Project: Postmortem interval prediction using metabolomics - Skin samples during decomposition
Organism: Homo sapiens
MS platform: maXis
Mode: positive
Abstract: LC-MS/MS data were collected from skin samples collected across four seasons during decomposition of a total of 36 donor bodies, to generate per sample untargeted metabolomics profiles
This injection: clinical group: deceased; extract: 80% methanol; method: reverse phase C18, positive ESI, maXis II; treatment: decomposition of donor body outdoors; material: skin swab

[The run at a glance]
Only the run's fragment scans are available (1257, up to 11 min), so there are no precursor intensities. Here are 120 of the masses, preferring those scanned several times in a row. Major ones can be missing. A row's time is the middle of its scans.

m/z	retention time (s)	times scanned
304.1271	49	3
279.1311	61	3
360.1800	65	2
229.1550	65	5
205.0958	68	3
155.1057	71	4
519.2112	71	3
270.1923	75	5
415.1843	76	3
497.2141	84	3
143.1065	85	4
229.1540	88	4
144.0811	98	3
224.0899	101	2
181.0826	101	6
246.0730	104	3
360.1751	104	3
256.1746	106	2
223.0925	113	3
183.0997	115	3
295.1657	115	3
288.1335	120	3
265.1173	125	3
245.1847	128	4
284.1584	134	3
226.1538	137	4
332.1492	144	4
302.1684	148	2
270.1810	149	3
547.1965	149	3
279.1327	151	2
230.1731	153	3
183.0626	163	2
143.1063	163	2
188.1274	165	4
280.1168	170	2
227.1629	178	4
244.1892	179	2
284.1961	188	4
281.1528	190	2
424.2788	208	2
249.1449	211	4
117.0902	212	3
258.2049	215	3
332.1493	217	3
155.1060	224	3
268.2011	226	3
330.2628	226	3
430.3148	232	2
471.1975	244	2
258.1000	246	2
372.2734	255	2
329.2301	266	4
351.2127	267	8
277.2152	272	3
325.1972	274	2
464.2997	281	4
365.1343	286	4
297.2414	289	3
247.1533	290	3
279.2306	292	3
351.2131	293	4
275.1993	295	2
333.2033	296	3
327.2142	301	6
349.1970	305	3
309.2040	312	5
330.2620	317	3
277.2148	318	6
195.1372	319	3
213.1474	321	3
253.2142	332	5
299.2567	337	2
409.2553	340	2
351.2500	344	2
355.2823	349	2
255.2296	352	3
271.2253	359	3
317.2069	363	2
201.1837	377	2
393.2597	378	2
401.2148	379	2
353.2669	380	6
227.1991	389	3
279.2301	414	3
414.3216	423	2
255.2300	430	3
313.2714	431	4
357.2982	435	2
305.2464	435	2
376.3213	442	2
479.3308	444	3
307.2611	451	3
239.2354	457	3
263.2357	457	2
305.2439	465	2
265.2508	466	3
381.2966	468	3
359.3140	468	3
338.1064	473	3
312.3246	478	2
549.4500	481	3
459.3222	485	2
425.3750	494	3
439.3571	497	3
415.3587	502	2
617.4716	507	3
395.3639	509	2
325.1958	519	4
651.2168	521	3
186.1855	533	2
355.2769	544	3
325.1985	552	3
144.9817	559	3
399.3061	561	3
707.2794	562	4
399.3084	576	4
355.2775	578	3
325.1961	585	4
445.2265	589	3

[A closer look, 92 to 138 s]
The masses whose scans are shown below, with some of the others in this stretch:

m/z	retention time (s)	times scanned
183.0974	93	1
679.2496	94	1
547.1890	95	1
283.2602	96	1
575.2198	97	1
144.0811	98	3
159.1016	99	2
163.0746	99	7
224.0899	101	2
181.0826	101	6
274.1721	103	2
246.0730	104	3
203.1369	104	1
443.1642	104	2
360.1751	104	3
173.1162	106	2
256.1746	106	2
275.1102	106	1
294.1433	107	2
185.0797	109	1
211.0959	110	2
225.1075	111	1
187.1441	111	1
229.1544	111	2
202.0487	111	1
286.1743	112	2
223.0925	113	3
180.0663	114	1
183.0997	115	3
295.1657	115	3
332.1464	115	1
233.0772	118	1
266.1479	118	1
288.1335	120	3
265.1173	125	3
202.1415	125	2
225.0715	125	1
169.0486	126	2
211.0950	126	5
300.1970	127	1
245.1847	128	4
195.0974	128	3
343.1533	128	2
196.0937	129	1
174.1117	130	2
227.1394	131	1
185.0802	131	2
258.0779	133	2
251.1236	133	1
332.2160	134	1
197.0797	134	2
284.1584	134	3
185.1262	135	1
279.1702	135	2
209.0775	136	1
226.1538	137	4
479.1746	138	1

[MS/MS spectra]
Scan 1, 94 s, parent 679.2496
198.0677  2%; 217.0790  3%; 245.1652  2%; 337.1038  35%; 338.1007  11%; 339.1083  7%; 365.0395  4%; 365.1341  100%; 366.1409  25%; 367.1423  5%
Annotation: Ion formula probably C35H35N8O5S+. A better scan would help confirm this.
Ranked candidates for C35H34N8O5S [M+H]+: [C-]#[N+]C(=Cc1cc2c(s1)-c1ccc(N(C)CCOC(=O)NCc3ccc(COc4nc(N)nc5nc[nH]c45)cc3)cc1C2(C)C)C(=O)OC: 0.17 | COC(=O)C(C#N)=Cc1cc2c(s1)-c1ccc(N(C)CCOC(=O)NCc3ccc(COc4nc(N)nc5nc[nH]c45)cc3)cc1C2(C)C: 0.08 | not listed: 0.75

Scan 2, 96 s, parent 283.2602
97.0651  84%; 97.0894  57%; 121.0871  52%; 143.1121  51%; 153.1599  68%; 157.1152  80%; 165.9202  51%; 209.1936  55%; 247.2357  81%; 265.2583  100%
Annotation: Ion formula probably C18H35O2+. A better scan would help confirm this. Much of the strong signal is not assigned to this ion.

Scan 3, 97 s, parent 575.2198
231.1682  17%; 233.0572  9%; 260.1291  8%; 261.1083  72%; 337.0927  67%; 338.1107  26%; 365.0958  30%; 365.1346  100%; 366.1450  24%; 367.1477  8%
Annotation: Ion C31H36NaO9+, likely [M+Na]+ of C31H36O9; structure open. A better scan would help confirm this.
Peak formulas, by exact mass: 261.1083 C13H18NaO4+ | 365.0958 C19H18NaO6+

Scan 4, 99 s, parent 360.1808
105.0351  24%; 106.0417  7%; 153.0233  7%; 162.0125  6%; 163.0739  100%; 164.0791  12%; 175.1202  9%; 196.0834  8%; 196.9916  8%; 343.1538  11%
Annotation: Ion formula probably C20H26NO5+.
Peak formulas, by exact mass: 105.0351 C7H5O+ | 163.0739 C10H11O2+ | 343.1538 C20H23O5+ (NH3 lost)

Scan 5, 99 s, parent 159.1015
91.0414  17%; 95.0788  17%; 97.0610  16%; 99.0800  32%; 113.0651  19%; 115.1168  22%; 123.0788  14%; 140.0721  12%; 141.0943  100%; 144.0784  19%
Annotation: Ion C8H15O3+, likely [M+H]+ of C8H14O3; structure open.

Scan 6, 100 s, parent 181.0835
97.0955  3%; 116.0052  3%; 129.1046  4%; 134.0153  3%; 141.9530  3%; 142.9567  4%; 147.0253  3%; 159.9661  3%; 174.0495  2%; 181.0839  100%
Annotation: Elutes with scan 5, and the two masses fit one molecule, C8H14O3, as [M+H]+ there and [M+Na]+ here. Going by this scan only: Ion formula probably C10H13O3+. A better scan would help confirm this.

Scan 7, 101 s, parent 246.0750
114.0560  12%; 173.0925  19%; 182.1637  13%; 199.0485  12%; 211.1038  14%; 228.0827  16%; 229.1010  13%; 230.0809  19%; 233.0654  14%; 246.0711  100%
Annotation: Ion formula probably C11H13NNaO4+. Another ion of the same compound would help confirm this.

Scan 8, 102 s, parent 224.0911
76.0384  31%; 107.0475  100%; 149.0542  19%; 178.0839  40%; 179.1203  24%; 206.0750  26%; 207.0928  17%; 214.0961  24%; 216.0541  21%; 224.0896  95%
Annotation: Ion C11H14NO4+, likely [M+H]+ of C11H13NO4; structure open.

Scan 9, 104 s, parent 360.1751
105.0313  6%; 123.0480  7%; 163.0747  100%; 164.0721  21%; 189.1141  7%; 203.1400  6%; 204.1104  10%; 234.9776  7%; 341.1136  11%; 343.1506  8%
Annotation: Ion formula probably C20H26NO5+. A better scan would help confirm this.
Ranked candidates for C20H22O5 [M+NH4]+: Di(propylene glycol) dibenzoate, CC(COCC(C)OC(=O)c1ccccc1)OC(=O)c1ccccc1: 0.24 | not listed: 0.76
Peak formulas, by exact mass: 163.0747 C10H11O2+ | 164.0721 C9H10NO2+ | 189.1141 C9H17O4+ | 343.1506 C20H23O5+ (NH3 lost)

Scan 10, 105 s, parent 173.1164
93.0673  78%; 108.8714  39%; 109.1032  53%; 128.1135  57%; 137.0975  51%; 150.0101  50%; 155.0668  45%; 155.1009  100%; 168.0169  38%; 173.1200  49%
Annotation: Ion formula probably C9H17O3+.

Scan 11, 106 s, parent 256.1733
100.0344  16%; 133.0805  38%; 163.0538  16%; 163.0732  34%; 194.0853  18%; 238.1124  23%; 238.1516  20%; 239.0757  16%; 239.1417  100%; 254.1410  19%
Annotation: Ion formula probably C10H26NO6+. A better scan would help confirm this. Much of the strong signal is not assigned to this ion.

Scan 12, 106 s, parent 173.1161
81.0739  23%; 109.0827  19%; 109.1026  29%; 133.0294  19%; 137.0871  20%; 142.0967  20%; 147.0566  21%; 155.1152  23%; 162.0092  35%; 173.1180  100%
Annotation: Ion formula probably C9H17O3+. Another ion of the same compound would help confirm this.

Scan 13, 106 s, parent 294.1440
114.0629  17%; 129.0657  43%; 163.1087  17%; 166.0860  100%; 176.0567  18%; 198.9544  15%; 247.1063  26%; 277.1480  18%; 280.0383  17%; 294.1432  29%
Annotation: Tentative formulas, best first: C14H20N3O4+, score 0.19.

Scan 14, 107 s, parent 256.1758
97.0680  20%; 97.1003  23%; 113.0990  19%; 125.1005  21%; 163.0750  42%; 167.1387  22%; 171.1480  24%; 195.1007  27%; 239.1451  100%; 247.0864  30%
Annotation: Ion formula probably C10H26NO6+. A better scan would help confirm this. Much of the strong signal is not assigned to this ion.

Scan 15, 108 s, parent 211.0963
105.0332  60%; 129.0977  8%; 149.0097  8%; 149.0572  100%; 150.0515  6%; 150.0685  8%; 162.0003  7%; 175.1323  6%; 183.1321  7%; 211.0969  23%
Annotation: Ion formula C11H15O4+; adduct and structure open. A better scan would help confirm this. Much of the strong signal is not assigned to this ion.

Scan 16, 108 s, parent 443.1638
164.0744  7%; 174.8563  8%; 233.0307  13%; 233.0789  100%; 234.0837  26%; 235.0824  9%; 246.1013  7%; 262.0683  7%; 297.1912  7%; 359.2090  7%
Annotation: Ion formula probably C22H28NaO8+. A better scan would help confirm this.
Peak formulas, by exact mass: 233.0307 C8H9O8+

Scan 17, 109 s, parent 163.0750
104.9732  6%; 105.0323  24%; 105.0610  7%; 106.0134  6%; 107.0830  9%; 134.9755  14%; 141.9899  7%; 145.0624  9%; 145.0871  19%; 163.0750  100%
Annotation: Ion C10H11O2+, likely [M+H]+ of C10H10O2; structure open.

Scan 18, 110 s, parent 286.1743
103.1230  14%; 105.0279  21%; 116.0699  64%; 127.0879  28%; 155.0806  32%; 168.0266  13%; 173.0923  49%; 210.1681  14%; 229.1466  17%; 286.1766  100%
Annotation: Ion formula probably C13H24N3O4+.

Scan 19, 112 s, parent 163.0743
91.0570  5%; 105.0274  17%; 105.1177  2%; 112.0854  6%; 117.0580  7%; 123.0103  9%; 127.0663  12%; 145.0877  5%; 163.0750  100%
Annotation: Ion formula probably C10H11O2+. A better scan would help confirm this.

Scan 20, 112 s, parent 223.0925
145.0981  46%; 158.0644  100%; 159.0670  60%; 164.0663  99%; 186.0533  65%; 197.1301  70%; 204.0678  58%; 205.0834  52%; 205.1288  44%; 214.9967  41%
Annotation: Mass differences fit H2O to 205.0834.

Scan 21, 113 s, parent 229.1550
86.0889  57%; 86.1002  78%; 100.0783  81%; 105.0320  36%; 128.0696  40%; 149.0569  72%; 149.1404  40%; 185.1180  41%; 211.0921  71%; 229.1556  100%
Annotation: Ion formula probably C11H21N2O3+. A better scan would help confirm this.

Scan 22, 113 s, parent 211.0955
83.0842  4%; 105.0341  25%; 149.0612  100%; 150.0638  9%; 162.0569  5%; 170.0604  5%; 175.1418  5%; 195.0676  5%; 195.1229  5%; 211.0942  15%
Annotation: [M+H]+ of C11H14O4, probably 2-(2-Hydroxyethoxy)ethyl benzoate, O=C(OCCOCCO)c1ccccc1. A better scan would help confirm this.
Ranked candidates for C11H14O4 [M+H]+: 2-(2-Hydroxyethoxy)ethyl benzoate, O=C(OCCOCCO)c1ccccc1: 0.76 | not listed: 0.24
Peak formulas, by exact mass: 83.0842 C6H11+ | 105.0341 C7H5O+ benzoyl | 149.0612 C9H9O2+ (piece *CCOC(=O)c1ccccc1) | 211.0942 precursor

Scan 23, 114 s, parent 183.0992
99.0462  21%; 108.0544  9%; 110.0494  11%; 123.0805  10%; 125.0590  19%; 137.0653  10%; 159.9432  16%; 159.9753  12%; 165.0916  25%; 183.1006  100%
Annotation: Ion formula C10H15O3+; adduct and structure open. A better scan would help confirm this.

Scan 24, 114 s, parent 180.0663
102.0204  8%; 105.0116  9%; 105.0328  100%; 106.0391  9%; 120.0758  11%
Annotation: Ion formula probably C9H10NO3+.
Peak formulas, by exact mass: 102.0204 C3H4NO3+ (C6H6 lost) | 105.0328 C7H5O+ (C2H5NO2 lost)

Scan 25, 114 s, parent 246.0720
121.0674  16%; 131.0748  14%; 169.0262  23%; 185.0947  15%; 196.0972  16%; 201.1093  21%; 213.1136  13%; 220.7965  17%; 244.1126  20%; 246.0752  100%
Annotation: This mass peaks at the same time as that of scan 8, and the two masses fit one molecule, C11H13NO4, as [M+H]+ there and [M+Na]+ here. The ion is then C11H13NNaO4+.

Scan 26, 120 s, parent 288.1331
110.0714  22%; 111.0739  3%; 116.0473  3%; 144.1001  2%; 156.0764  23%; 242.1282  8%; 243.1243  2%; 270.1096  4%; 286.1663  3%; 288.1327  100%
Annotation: Ion formula C15H18N3O3+; adduct and structure open.
Peak formulas, by exact mass: 110.0714 C5H8N3+ | 156.0764 C6H10N3O2+ | 242.1282 C14H16N3O+ (CH2O2 lost) | 288.1327 precursor

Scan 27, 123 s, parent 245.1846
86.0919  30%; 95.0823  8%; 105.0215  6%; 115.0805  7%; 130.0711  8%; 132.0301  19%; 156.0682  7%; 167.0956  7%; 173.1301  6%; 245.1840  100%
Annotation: Ion formula probably C12H25N2O3+. A better scan would help confirm this.

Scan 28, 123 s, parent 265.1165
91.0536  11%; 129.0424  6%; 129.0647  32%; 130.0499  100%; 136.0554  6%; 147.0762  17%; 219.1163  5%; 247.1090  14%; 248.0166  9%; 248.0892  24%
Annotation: Tentative: Phenylacetylglutamine (C13H16N2O4, [M+H]+), NC(=O)CCC(NC(=O)Cc1ccccc1)C(=O)O, or a close isomer.
Peak formulas, by exact mass: 91.0536 C7H7+ | 129.0647 C5H9N2O2+ | 130.0499 C5H8NO3+ | 147.0762 C5H11N2O3+ | 247.1090 C13H15N2O3+ (H2O lost) | 248.0892 C13H14NO4+ (NH3 lost)

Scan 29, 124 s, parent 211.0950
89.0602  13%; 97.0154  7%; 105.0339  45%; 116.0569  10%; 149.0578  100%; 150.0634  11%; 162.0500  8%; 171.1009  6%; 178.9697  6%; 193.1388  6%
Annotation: Ion formula C11H15O4+; adduct and structure open. A better scan would help confirm this. Much of the strong signal is not assigned to this ion.

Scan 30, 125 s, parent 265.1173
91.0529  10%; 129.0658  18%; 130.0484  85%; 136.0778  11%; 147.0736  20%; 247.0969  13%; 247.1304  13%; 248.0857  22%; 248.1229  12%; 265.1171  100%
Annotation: Tentatively Phenylacetylglutamine, NC(=O)CCC(NC(=O)Cc1ccccc1)C(=O)O (C13H16N2O4, [M+H]+).
Ranked candidates for C13H16N2O4 [M+H]+: Phenylacetylglutamine, NC(=O)CCC(NC(=O)Cc1ccccc1)C(=O)O: 0.57 | not listed: 0.43
Peak formulas, by exact mass: 91.0529 C7H7+ | 129.0658 C5H9N2O2+ | 130.0484 C5H8NO3+ | 265.1171 precursor

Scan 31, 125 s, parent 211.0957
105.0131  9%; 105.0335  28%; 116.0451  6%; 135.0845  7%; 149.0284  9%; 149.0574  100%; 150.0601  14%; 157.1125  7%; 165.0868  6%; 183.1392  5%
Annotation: Ion formula C11H15O4+; adduct and structure open. A better scan would help confirm this. Much of the strong signal is not assigned to this ion.

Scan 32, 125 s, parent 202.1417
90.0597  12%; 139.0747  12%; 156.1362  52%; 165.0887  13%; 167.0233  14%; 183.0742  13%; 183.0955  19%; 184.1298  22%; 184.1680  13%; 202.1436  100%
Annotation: Ion formula C10H20NO3+; adduct and structure open. A better scan would help confirm this.

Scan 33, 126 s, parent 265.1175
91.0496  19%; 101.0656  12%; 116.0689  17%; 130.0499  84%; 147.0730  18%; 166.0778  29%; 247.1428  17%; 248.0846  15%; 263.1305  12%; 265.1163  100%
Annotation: Tentatively Phenylacetylglutamine, NC(=O)CCC(NC(=O)Cc1ccccc1)C(=O)O (C13H16N2O4, [M+H]+).

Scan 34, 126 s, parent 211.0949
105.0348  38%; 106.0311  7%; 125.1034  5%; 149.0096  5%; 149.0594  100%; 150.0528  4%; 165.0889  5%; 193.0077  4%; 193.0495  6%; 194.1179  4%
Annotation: [M+H]+ of C11H14O4, probably 2-(2-Hydroxyethoxy)ethyl benzoate, O=C(OCCOCCO)c1ccccc1. A better scan would help confirm this.
Ranked candidates for C11H14O4 [M+H]+: 2-(2-Hydroxyethoxy)ethyl benzoate, O=C(OCCOCCO)c1ccccc1: 0.76 | not listed: 0.24
Peak formulas, by exact mass: 105.0348 C7H5O+ benzoyl | 149.0594 C9H9O2+ (piece *CCOC(=O)c1ccccc1)

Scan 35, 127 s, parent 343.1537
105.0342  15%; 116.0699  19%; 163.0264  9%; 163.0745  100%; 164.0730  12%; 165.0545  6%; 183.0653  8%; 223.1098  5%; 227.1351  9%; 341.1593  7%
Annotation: Tentatively Di(propylene glycol) dibenzoate, CC(COCC(C)OC(=O)c1ccccc1)OC(=O)c1ccccc1 or a related isomer (C20H22O5, [M+H]+).
Ranked candidates for C20H22O5 [M+H]+: Di(propylene glycol) dibenzoate, CC(COCC(C)OC(=O)c1ccccc1)OC(=O)c1ccccc1: 0.43 | not listed: 0.57
Peak formulas, by exact mass: 105.0342 C7H5O+ | 163.0745 C10H11O2+ | 165.0545 C9H9O3+ | 183.0653 C9H11O4+ | 223.1098 C16H15O+

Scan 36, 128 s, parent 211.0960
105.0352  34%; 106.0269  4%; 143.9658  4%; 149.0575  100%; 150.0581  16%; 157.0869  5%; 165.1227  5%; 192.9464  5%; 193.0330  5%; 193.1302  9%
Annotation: Ion formula C11H15O4+; adduct and structure open. A better scan would help confirm this. Much of the strong signal is not assigned to this ion.

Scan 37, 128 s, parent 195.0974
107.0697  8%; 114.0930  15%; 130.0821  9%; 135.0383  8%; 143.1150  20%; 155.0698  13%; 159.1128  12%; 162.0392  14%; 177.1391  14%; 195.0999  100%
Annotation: Ion formula probably C9H16NaO3+. Another ion of the same compound would help confirm this.

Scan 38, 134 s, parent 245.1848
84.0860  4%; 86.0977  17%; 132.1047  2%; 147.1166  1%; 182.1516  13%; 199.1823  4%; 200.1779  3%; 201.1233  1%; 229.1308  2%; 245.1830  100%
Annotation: Low-mass fragments fit 86.0977 C5H12N+. Commonly read as 86.0977 (leucine or isoleucine immonium), though other structures fit.

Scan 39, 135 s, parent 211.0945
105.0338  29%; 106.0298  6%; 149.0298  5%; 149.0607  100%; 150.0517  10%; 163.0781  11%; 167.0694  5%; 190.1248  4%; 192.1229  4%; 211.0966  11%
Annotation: [M+H]+ of C11H14O4, probably 2-(2-Hydroxyethoxy)ethyl benzoate, O=C(OCCOCCO)c1ccccc1. A better scan would help confirm this.
Ranked candidates for C11H14O4 [M+H]+: 2-(2-Hydroxyethoxy)ethyl benzoate, O=C(OCCOCCO)c1ccccc1: 0.76 | not listed: 0.24
Peak formulas, by exact mass: 105.0338 C7H5O+ benzoyl | 149.0607 C9H9O2+ (piece *CCOC(=O)c1ccccc1) | 167.0694 C9H11O3+ (C2H4O lost) | 211.0966 precursor

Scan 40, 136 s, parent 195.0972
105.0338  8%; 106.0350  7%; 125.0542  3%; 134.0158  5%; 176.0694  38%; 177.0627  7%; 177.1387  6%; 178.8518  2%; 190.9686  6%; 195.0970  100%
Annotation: Ion formula probably C9H16NaO3+. A better scan would help confirm this.

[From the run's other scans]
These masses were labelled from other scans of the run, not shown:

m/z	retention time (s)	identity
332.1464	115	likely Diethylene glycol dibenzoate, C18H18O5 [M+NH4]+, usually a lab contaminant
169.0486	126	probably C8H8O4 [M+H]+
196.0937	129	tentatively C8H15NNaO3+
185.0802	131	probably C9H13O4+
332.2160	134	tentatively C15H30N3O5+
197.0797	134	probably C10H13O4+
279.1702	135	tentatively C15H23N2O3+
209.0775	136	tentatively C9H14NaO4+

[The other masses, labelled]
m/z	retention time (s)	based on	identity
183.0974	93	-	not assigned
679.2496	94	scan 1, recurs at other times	tentatively C35H35N8O5S+ (perhaps background, or a peak's tail)
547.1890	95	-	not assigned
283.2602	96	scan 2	tentatively C18H35O2+ (the spectrum may be mixed)
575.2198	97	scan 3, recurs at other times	probably C31H36O9 [M+Na]+ (perhaps background, or a peak's tail)
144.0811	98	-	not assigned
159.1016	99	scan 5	probably C8H14O3 [M+H]+
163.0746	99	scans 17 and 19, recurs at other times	probably C10H10O2 [M+H]+ (perhaps background, or a peak's tail)
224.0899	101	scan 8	probably C11H13NO4 [M+H]+
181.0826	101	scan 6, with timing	tentatively C10H13O3+, though it may just be [M+Na]+ of the molecule that gives 159.1016 (C8H14O3)
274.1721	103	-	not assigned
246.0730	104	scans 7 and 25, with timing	probably [M+Na]+ of the molecule that gives 224.0899 (C11H13NO4)
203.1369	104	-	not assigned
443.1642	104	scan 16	tentatively C22H28NaO8+
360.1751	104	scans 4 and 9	tentatively C20H26NO5+
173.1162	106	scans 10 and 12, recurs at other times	tentatively C9H17O3+ (perhaps background, or a peak's tail)
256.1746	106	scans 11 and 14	tentatively C10H26NO6+ (the spectrum may be mixed)
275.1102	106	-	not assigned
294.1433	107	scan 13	not assigned
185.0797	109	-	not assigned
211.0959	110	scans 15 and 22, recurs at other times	likely 2-(2-Hydroxyethoxy)ethyl benzoate, C11H14O4 [M+H]+, usually a lab contaminant (perhaps background, or a peak's tail)
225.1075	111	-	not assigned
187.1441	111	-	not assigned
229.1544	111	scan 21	tentatively C11H21N2O3+
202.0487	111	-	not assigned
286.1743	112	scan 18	tentatively C13H24N3O4+
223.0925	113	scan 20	not assigned
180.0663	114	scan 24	tentatively C9H10NO3+
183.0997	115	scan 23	probably C10H15O3+
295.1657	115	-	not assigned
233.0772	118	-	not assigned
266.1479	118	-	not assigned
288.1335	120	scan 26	C15H18N3O3+
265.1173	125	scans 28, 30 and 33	tentatively Phenylacetylglutamine or an isomer, C13H16N2O4 [M+H]+
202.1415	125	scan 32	probably C10H20NO3+
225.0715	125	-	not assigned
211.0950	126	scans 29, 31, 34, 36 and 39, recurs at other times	likely 2-(2-Hydroxyethoxy)ethyl benzoate, C11H14O4 [M+H]+, usually a lab contaminant (perhaps background, or a peak's tail)
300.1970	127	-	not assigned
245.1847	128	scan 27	tentatively C12H25N2O3+
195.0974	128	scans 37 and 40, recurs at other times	tentatively C9H16NaO3+ (perhaps background, or a peak's tail)
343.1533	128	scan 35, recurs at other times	tentatively Di(propylene glycol) dibenzoate or an isomer, C20H22O5 [M+H]+, usually a lab contaminant (perhaps background, or a peak's tail)
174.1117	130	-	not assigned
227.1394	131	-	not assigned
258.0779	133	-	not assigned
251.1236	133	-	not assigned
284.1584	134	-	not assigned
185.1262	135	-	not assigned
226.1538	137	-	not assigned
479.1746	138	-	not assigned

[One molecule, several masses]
- At 101 s, 2 masses probably come from one molecule, C11H13NO4: 224.0899 [M+H]+ and 246.0730 [M+Na]+.